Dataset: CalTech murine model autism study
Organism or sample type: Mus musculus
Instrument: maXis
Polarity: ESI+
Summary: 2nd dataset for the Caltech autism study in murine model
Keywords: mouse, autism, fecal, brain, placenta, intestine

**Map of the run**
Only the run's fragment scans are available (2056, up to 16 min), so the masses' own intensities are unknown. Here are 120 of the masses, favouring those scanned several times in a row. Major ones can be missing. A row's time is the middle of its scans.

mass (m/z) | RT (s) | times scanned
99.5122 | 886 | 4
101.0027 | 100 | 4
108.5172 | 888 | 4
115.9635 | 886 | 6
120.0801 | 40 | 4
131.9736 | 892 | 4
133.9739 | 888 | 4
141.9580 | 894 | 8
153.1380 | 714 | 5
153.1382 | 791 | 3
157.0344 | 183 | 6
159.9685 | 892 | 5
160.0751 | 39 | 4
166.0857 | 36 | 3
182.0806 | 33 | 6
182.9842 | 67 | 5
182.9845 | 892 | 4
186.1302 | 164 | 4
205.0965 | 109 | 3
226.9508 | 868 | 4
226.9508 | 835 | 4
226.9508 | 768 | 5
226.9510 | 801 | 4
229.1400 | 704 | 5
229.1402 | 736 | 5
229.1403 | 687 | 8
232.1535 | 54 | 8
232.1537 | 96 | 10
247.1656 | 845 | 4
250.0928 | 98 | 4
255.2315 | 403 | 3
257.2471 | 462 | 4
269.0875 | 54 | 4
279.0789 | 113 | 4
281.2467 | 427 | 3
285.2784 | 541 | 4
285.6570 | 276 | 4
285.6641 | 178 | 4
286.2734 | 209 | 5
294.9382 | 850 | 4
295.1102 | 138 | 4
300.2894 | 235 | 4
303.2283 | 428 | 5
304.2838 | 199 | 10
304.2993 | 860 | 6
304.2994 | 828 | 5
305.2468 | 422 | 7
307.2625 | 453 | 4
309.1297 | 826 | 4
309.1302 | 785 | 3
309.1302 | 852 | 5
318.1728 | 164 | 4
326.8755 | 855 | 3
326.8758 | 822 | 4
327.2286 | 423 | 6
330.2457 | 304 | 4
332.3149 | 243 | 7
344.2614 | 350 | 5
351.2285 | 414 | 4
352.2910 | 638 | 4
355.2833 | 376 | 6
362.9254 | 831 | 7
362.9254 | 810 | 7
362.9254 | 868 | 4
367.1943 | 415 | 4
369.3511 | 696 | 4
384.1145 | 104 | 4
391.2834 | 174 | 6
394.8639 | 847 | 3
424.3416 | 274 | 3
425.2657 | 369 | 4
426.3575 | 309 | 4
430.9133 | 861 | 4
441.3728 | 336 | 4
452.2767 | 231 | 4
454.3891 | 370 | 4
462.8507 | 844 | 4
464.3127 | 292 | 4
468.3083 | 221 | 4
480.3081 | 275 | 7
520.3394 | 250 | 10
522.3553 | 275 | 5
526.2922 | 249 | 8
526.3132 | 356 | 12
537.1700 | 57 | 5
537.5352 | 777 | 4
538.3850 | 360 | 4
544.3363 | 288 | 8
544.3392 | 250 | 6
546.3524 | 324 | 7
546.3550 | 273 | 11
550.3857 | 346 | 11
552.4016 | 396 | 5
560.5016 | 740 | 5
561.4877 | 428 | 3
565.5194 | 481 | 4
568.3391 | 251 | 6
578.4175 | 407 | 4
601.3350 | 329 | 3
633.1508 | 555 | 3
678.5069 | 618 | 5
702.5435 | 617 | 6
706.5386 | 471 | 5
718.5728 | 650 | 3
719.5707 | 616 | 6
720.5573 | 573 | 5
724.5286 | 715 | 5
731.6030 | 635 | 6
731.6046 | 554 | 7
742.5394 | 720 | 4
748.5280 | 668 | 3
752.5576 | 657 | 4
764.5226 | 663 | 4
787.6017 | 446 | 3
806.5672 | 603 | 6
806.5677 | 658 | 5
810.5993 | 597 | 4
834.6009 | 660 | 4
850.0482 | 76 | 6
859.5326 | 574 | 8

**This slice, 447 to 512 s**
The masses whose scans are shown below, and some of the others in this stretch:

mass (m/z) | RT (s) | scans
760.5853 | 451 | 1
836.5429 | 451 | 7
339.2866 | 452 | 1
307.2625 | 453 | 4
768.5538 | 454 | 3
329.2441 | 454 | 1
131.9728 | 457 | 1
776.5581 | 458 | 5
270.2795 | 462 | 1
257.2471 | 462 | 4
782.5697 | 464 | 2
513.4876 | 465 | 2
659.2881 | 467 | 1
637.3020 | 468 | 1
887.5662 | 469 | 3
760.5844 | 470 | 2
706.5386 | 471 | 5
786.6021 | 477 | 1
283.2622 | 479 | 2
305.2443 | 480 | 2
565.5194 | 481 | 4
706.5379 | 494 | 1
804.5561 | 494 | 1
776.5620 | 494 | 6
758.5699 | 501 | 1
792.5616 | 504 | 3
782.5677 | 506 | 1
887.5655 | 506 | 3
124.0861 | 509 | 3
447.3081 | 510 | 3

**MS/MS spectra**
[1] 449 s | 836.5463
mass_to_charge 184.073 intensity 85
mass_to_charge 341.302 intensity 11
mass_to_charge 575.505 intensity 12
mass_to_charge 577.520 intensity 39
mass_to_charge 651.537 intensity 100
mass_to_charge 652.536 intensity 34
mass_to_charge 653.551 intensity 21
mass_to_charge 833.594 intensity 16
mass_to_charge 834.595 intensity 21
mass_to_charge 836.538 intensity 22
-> phosphatidylserine; PS 40:6; C46H78NO10P; [M+H]+. Only the total of carbons and double bonds is known.

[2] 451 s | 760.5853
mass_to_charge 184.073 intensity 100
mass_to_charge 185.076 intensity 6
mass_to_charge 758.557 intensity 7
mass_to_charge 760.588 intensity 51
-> Level 3: PC 34:1 | C42H82NO8P | [M+H]+.

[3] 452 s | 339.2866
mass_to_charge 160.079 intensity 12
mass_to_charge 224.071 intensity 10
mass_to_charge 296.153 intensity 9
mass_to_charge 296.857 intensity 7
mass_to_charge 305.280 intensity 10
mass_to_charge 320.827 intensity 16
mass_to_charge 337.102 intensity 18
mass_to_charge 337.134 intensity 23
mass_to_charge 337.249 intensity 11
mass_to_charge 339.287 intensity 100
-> Tentative composition C21H39O3+. This scan alone may not settle the call.

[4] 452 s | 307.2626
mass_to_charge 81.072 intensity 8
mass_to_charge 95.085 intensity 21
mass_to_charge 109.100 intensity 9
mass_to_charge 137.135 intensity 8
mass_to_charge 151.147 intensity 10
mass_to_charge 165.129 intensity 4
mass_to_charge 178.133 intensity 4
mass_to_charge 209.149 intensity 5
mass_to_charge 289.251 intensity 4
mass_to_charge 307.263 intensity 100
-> Losses from the precursor: H2O to 289.251. Composition C20H35O2+; not identified further.

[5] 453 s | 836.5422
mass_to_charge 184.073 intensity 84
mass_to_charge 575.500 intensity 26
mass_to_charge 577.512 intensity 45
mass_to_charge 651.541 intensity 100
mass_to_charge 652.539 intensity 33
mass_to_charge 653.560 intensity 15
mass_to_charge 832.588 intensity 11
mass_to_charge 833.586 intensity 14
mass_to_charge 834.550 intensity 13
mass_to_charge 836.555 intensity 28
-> C46H79NO10P+; most likely C46H78NO10P as [M+H]+. No structure assigned.

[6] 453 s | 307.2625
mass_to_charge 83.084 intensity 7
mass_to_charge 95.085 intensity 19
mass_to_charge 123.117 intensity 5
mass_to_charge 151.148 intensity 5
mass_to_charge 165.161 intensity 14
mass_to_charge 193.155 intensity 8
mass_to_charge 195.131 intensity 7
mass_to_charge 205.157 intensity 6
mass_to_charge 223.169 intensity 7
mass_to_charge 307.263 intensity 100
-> Composition C20H35O2+; not identified further.

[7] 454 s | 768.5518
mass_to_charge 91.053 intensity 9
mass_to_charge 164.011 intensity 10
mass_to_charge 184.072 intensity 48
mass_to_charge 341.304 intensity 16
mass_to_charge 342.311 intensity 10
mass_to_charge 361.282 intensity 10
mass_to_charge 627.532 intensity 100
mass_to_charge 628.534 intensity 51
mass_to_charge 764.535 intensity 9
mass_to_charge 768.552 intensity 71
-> Composition C43H79NO8P+; not identified further. Class: Glycerophospholipids.

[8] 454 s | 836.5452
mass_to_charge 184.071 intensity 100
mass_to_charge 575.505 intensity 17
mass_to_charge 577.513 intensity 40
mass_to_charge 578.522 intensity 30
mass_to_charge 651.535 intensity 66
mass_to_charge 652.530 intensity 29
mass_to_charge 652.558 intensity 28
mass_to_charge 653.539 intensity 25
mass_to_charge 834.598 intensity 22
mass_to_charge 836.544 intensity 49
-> C46H79NO10P+; most likely C46H78NO10P as [M+H]+. No structure assigned.

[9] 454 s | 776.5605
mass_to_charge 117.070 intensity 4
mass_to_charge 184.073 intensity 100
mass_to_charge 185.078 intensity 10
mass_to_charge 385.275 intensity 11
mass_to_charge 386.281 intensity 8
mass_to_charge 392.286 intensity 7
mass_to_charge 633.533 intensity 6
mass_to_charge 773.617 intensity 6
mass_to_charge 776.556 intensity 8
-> Likely the lipid PE O-40:7 (C45H78NO7P, [M+H]+).

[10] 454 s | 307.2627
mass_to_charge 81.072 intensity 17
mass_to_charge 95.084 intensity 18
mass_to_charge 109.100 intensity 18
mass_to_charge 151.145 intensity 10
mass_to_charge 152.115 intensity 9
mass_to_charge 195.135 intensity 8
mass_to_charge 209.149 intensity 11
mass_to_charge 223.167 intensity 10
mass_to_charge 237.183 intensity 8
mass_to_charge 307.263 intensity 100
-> Composition C20H35O2+; not identified further.

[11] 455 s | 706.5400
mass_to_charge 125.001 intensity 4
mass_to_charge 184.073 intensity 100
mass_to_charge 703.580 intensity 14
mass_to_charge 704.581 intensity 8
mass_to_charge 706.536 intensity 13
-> Fragments are those of a phosphatidylcholine. Mass fits PC 30:0, C38H76NO8P, as [M+H]+.

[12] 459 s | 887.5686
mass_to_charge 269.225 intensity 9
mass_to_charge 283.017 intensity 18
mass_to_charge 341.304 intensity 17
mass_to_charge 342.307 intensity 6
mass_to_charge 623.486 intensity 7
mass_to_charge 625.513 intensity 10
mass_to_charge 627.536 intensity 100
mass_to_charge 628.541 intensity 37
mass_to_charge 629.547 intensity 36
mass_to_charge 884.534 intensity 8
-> C47H84O13P+; most likely C47H83O13P as [M+H]+. No structure assigned. Class: Glycerophospholipids.

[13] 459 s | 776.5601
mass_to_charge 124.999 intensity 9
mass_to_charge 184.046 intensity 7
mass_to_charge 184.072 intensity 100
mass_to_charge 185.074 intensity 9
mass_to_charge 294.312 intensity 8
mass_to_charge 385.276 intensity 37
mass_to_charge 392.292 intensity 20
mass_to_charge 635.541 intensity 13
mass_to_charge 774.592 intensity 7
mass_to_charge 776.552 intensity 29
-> Composition C45H79NO7P+; not identified further.

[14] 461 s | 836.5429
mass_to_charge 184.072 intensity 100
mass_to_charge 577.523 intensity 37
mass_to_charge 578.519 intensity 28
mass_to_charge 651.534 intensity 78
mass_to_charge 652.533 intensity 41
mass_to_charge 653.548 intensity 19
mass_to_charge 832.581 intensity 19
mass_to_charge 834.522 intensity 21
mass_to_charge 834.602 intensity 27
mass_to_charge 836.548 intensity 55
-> PS 40:6, C46H78NO10P, [M+H]+; phosphatidylserine by its class-specific fragments.

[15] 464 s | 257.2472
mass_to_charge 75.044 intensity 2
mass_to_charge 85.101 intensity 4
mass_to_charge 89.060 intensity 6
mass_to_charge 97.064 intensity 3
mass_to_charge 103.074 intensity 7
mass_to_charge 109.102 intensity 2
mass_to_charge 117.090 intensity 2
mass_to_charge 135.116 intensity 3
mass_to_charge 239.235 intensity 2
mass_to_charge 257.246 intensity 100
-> Composition C16H33O2+; not identified further.
Chance of each structure for C16H32O2 [M+H]+:
  Methyl pentadecanoate, CCCCCCCCCCCCCCC(=O)OC (0.25)
  Ethyl myristate, CCCCCCCCCCCCCC(=O)OCC (0.04)
  other (0.71)

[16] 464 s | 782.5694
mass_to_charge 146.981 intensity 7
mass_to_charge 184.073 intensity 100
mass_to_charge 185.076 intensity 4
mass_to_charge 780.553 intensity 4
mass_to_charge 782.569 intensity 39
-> Composition C42H82NNaO8P+; not identified further. Class: Glycerophospholipids. This ion alone may not settle the call.

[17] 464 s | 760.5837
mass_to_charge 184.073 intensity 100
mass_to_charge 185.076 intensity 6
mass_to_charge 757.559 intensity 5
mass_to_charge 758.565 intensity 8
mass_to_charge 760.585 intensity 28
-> [M+H]+ of PC 34:1, C42H82NO8P (rule-based lipid annotation).

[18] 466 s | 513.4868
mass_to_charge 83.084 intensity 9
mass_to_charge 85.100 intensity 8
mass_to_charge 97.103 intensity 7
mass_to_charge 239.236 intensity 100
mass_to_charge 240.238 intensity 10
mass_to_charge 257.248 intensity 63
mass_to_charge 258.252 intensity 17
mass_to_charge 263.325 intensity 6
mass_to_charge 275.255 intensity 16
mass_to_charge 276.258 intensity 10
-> Composition C32H65O4+; not identified further. This scan alone may not settle the call.

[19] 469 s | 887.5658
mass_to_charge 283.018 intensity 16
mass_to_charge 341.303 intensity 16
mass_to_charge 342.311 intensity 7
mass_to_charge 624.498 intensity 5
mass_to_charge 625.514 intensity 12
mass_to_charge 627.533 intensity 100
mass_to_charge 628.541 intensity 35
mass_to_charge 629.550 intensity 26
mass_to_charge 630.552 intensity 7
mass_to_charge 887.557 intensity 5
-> C47H84O13P+; most likely C47H83O13P as [M+H]+. No structure assigned. Class: Glycerophospholipids.

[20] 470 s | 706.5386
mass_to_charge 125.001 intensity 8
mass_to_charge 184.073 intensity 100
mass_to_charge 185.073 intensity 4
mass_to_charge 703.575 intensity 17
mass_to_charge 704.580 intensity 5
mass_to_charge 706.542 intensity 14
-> PC 30:0, C38H76NO8P, [M+H]+; phosphatidylcholine by its class-specific fragments. Sum composition; the individual chains are not resolved.

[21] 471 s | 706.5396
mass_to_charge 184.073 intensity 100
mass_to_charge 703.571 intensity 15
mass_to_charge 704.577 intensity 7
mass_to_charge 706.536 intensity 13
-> [M+H]+ of PC 30:0, C38H76NO8P (rule-based lipid annotation).

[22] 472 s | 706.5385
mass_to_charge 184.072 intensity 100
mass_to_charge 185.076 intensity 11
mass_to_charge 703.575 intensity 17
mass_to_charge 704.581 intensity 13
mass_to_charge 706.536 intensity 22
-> PC 30:0, C38H76NO8P, [M+H]+; phosphatidylcholine by its class-specific fragments.

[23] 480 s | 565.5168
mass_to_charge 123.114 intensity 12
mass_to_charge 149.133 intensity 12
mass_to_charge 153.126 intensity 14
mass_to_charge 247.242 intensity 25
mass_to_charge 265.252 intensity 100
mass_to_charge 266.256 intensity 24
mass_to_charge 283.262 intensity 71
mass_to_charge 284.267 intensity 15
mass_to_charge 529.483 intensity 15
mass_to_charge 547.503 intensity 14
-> Composition C36H69O4+; not identified further.

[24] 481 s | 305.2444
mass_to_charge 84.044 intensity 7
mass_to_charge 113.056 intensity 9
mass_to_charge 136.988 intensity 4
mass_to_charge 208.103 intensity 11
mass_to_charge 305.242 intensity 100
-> Tentative composition C18H34NaO2+. This ion alone may not settle the call.

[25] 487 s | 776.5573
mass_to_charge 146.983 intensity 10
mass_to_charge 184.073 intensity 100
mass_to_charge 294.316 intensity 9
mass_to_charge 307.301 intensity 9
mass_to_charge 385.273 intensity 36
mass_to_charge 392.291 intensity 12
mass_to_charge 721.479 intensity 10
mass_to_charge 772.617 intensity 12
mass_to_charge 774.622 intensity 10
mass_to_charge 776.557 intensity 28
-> Composition C45H79NO7P+; not identified further.

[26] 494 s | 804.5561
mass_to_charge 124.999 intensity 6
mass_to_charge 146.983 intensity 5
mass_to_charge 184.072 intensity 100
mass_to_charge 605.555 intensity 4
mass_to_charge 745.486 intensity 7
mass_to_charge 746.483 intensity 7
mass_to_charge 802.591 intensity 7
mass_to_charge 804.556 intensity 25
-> Likely the lipid PC 38:7 (C46H78NO8P, [M+H]+). This scan alone may not settle the call.

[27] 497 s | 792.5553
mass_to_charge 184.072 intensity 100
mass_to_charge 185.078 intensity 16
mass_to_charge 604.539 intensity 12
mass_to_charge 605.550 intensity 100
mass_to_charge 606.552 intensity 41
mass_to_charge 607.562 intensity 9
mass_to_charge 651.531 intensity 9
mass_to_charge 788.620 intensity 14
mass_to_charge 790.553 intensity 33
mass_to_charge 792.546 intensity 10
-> Tentative composition C45H79NO8P+. This scan alone may not settle the call.

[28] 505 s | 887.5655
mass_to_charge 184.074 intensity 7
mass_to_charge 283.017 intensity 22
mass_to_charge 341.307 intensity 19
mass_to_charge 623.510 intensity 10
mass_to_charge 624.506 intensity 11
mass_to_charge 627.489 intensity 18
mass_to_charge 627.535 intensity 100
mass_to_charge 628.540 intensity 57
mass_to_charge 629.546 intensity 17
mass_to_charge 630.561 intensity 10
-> Likely the lipid PI 38:4 (C47H83O13P, [M+H]+). This scan alone may not settle the call.

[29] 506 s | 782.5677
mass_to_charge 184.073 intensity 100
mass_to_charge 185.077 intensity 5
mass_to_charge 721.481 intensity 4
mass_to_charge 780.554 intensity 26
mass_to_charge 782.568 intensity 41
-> Tentative composition C44H81NO8P+.

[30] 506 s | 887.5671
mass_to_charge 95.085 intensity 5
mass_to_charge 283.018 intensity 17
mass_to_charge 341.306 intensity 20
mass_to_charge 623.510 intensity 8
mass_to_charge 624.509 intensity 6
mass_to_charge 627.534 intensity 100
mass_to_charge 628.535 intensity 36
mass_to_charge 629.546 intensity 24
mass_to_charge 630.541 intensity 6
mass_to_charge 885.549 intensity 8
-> A weak lead: PI 38:4, C47H83O13P, [M+H]+.

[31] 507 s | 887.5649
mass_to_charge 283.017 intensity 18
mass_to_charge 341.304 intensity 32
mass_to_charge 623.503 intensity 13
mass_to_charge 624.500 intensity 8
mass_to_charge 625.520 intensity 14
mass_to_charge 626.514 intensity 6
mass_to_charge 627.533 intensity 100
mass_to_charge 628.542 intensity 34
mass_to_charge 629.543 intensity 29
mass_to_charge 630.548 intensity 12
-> A weak lead: PI 38:4, C47H83O13P, [M+H]+.

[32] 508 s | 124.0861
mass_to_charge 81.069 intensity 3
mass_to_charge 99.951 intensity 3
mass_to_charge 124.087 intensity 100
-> Tentative composition C6H10N3+. This scan alone may not settle the call.

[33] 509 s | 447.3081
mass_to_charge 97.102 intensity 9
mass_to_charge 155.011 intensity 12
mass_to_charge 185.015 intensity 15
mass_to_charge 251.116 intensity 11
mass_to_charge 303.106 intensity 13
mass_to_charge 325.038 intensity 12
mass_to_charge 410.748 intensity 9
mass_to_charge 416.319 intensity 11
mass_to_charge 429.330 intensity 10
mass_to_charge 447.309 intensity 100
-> Composition C25H44NaO5+; not identified further. This ion alone may not settle the call.

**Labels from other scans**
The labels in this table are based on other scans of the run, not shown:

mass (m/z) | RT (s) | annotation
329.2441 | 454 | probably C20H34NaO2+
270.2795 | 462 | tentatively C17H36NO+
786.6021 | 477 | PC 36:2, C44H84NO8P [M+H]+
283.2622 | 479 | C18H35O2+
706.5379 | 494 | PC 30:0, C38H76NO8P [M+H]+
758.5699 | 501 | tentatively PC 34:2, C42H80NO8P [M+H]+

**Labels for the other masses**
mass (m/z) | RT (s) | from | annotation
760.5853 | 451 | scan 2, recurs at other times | PC 34:1, C42H82NO8P [M+H]+ (perhaps background, or a peak's tail)
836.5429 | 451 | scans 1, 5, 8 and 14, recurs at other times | PS 40:6, C46H78NO10P [M+H]+ (perhaps background, or a peak's tail)
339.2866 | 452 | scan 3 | tentatively C21H39O3+
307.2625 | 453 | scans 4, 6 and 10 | probably C20H35O2+
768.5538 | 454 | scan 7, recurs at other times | C43H79NO8P+ (perhaps background, or a peak's tail)
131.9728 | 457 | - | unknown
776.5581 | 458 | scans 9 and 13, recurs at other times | likely PE O-40:7, C45H78NO7P [M+H]+ (perhaps background, or a peak's tail)
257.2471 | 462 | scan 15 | C16H33O2+
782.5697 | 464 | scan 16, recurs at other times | probably C42H82NNaO8P+ (perhaps background, or a peak's tail)
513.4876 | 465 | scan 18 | probably C32H65O4+
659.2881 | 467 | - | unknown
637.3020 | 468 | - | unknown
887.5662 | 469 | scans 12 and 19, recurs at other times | probably C47H83O13P [M+H]+ (perhaps background, or a peak's tail)
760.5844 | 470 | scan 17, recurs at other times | PC 34:1, C42H82NO8P [M+H]+ (perhaps background, or a peak's tail)
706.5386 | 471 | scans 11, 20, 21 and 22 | PC 30:0, C38H76NO8P [M+H]+
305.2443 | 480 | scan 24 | tentatively C18H34NaO2+
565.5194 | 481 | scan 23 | C36H69O4+
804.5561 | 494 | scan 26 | likely PC 38:7, C46H78NO8P [M+H]+
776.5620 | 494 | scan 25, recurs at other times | C45H79NO7P+ (perhaps background, or a peak's tail)
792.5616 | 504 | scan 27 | tentatively C45H79NO8P+
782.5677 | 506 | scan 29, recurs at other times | tentatively C44H81NO8P+ (perhaps background, or a peak's tail)
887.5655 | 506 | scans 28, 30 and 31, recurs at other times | likely PI 38:4, C47H83O13P [M+H]+ (perhaps background, or a peak's tail)
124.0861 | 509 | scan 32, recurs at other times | tentatively C6H10N3+ (perhaps background, or a peak's tail)
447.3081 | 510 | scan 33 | probably C25H44NaO5+